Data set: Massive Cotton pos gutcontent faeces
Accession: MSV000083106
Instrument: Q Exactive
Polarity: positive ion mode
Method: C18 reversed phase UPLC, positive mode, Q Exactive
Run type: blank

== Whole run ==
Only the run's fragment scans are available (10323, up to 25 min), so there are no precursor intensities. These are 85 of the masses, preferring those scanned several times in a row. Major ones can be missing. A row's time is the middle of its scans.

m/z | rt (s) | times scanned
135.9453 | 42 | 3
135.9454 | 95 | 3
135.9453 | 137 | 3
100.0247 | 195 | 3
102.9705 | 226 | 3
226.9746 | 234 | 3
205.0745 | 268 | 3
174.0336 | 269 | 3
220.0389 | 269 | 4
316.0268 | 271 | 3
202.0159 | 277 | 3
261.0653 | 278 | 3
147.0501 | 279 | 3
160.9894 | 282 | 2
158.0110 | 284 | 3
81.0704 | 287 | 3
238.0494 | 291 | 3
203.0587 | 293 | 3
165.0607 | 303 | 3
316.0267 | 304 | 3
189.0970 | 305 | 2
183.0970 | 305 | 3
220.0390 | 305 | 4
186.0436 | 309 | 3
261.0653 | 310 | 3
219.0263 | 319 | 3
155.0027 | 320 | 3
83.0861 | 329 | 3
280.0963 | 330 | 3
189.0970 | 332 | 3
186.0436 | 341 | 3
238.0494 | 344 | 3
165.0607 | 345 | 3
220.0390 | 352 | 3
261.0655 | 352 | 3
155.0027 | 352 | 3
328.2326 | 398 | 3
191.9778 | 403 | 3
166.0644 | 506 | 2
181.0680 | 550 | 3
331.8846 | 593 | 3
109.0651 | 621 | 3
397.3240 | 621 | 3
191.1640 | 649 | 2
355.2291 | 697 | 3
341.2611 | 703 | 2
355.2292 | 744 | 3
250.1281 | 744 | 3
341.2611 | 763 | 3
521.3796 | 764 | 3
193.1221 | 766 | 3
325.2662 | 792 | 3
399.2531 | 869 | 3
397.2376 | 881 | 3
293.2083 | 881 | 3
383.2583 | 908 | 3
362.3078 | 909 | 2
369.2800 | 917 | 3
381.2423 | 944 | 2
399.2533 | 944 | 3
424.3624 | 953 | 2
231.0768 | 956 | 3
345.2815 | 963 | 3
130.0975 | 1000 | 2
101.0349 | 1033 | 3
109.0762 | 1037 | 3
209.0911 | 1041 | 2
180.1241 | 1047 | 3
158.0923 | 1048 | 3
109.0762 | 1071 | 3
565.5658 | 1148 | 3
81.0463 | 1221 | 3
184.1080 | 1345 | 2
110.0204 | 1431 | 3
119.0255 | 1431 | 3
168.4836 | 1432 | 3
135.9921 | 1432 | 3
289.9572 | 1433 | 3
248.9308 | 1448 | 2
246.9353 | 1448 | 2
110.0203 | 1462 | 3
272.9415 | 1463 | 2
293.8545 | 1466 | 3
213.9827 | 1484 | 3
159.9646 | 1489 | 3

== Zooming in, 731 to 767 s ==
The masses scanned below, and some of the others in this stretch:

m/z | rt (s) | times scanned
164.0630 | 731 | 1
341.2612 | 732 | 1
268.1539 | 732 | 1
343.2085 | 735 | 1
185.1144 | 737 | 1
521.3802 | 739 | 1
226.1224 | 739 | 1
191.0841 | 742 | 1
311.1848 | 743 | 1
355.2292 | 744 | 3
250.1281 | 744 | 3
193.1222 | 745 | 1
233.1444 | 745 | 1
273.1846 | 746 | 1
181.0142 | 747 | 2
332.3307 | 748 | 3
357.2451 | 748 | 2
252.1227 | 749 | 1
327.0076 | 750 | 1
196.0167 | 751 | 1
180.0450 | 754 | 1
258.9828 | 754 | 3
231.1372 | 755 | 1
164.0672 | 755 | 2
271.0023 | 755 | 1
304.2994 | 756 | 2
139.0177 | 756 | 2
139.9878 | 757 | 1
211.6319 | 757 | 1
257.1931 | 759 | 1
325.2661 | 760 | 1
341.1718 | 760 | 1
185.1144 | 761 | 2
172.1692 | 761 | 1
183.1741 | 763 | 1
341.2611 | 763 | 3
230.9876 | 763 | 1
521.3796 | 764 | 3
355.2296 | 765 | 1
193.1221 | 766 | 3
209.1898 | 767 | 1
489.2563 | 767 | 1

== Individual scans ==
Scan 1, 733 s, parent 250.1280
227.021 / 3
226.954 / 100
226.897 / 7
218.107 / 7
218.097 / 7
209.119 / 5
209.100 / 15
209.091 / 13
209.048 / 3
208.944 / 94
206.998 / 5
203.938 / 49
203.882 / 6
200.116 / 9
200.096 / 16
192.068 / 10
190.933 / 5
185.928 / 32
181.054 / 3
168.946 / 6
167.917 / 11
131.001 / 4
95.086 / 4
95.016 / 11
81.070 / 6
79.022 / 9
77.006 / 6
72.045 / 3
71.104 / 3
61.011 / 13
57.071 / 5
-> Small ions: 81.070 C6H9+, 57.071 C4H9+. No formula scored well. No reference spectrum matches.

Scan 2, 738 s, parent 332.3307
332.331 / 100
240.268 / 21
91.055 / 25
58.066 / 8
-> Benzyl-dimethyl-tetradecylammonium, CCCCCCCCCCCCCC[N+](C)(C)Cc1ccccc1 or a close isomer (C23H42N, [M]+).

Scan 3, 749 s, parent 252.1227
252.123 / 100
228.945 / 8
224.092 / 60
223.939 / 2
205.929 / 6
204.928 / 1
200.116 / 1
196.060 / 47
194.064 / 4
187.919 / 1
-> Precursor loses C2H4 to 224.092, C4H8 to 196.060. Fragment formulas: 224.092 C11H14NO4+, 196.060 C9H10NO4+. Likely CCOC(=O)c1cc(C(=O)OCC)c(C)nc1C (C13H17NO4, [M+H]+).
Structure candidates for C13H17NO4 [M+H]+, most likely first: 72% CCOC(=O)c1cc(C(=O)OCC)c(C)nc1C; 8% diethyl 2-ethylpyridine-3,5-dicarboxylate, CCOC(=O)c1cnc(CC)c(C(=O)OCC)c1; 20% something else

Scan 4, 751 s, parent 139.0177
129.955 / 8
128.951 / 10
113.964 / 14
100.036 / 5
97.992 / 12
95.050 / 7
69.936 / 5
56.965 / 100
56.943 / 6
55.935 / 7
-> Likely inorganic or metal-containing ion.

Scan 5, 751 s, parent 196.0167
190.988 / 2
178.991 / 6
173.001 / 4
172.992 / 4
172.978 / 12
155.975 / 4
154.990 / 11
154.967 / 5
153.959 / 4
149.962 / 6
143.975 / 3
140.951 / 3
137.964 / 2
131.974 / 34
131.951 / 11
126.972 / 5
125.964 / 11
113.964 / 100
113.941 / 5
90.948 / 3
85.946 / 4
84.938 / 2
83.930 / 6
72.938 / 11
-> Likely inorganic or metal-containing ion.

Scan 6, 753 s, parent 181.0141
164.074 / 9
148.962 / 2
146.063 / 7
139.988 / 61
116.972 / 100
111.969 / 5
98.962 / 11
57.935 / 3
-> Likely inorganic or metal-containing ion.

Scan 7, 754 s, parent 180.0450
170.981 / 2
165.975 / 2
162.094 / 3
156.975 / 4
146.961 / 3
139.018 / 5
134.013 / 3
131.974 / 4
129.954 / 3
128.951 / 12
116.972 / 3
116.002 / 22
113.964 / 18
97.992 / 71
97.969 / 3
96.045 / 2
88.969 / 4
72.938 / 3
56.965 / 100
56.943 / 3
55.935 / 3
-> Probably not a sample metabolite as such: calcium adduct ion, CaC6H10N3O+.

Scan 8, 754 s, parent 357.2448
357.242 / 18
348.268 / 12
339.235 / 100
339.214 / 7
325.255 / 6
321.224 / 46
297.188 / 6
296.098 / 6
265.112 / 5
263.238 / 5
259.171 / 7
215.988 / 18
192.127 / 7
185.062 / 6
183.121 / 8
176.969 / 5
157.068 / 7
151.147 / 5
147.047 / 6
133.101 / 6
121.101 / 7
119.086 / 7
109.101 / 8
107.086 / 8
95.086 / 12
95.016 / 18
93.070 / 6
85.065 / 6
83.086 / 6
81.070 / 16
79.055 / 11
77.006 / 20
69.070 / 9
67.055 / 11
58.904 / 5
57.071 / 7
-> Precursor loses H2O to 339.235. Fragment formulas: 339.235 C20H35O2S+, 77.006 C2H5OS+. Ion formula probably C20H37O3S+.

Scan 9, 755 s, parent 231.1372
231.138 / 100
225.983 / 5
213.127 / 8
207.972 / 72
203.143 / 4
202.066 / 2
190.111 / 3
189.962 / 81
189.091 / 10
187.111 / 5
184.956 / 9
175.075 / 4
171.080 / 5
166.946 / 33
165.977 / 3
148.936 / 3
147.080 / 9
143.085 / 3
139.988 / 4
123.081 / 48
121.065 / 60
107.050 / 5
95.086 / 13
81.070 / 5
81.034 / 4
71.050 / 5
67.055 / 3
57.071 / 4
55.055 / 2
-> Precursor loses H2O to 213.127, C3H6 to 189.091. Peaks explained: 189.091 C12H13O2+, 171.080 C12H11O+, 147.080 C10H11O+, 123.081 C8H11O+, 121.065 C8H9O+, 95.086 C7H11+. Ion formula probably C15H19O2+.

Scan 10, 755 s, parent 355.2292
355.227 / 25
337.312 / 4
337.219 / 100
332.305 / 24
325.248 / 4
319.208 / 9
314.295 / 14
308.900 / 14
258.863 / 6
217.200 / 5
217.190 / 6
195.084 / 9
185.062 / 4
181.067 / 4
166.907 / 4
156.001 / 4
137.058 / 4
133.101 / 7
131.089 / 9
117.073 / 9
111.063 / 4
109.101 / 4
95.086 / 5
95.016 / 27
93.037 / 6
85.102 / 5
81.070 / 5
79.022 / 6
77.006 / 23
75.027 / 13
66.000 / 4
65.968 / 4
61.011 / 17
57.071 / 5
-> Precursor loses H2O to 337.219. Small ions: 133.101 C10H13+, 95.086 C7H11+, 85.102 C6H13+. No formula scored well. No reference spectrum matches.

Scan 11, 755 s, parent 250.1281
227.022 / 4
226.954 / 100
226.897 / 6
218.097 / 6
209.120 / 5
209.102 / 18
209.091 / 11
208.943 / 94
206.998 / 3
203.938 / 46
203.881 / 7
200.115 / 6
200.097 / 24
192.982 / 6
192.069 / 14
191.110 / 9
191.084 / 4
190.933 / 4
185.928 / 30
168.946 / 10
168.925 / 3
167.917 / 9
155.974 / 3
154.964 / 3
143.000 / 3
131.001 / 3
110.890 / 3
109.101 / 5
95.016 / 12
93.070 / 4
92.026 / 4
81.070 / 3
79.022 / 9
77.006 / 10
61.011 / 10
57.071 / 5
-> Small ions: 109.101 C8H13+, 57.071 C4H9+. No formula scored well. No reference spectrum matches.

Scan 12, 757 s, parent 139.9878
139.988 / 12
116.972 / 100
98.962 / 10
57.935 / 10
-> Likely inorganic or metal-containing ion.

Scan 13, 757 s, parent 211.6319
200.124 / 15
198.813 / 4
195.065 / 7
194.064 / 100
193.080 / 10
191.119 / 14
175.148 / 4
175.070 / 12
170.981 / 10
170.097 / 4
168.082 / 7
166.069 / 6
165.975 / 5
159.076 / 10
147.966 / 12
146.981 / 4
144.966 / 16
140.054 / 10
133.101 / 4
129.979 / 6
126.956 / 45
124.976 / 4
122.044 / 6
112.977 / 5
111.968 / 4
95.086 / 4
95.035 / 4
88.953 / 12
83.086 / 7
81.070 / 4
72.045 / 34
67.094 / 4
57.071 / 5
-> No formula scored well. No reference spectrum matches.

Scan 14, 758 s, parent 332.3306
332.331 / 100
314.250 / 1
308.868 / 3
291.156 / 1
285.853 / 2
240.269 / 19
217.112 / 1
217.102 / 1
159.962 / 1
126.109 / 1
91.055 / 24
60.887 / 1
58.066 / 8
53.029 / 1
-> Benzyl-dimethyl-tetradecylammonium, CCCCCCCCCCCCCC[N+](C)(C)Cc1ccccc1 or a close isomer (C23H42N, [M]+).

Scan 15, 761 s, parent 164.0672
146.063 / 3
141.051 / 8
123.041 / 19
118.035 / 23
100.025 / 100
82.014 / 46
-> Probably not a sample metabolite as such: magnesium adduct ion, MgC6H10N3O+.

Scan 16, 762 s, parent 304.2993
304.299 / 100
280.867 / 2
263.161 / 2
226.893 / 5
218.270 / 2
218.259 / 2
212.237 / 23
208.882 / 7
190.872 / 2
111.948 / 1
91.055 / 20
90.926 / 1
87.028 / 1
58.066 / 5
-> Ion formula C21H38N+; adduct and structure open. This scan alone may not settle the call.

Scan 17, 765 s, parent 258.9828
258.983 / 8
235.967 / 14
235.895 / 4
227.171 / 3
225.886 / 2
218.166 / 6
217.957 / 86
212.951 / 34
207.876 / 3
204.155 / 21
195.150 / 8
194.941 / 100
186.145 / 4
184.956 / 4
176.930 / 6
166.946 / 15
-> Likely inorganic or metal-containing ion.

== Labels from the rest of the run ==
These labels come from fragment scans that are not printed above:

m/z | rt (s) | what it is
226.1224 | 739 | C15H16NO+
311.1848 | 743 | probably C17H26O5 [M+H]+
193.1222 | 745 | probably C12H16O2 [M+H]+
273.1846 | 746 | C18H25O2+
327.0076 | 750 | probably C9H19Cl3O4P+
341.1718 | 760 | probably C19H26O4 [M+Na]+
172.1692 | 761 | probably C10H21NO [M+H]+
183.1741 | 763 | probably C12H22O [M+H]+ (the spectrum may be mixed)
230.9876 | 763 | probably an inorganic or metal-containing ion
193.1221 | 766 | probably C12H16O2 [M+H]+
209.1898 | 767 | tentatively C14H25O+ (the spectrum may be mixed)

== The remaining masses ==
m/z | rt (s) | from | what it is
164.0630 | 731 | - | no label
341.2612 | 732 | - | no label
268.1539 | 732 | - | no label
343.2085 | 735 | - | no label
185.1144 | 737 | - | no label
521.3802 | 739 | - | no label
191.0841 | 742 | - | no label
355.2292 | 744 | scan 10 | no label
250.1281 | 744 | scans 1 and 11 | no label
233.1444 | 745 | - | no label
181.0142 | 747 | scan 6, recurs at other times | probably an inorganic or metal-containing ion (perhaps background, or a peak's tail)
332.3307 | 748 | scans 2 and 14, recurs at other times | Benzyl-dimethyl-tetradecylammonium or an isomer, C23H42N [M]+, usually a lab contaminant (perhaps background, or a peak's tail)
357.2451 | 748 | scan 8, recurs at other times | tentatively C20H37O3S+ (perhaps background, or a peak's tail)
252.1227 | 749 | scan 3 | likely CCOC(=O)c1cc(C(=O)OCC)c(C)nc1C, C13H17NO4 [M+H]+
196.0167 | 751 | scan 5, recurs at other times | probably an inorganic or metal-containing ion (perhaps background, or a peak's tail)
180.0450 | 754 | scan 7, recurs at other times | probably a calcium adduct ion (perhaps background, or a peak's tail)
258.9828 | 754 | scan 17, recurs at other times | probably an inorganic or metal-containing ion (perhaps background, or a peak's tail)
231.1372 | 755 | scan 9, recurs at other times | tentatively C15H19O2+ (perhaps background, or a peak's tail)
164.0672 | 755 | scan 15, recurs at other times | probably a magnesium adduct ion (perhaps background, or a peak's tail)
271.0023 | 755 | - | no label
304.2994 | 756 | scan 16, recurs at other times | probably C21H38N+ (perhaps background, or a peak's tail)
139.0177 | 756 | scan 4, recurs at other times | probably an inorganic or metal-containing ion (perhaps background, or a peak's tail)
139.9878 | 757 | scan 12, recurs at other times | probably an inorganic or metal-containing ion (perhaps background, or a peak's tail)
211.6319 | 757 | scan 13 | no label
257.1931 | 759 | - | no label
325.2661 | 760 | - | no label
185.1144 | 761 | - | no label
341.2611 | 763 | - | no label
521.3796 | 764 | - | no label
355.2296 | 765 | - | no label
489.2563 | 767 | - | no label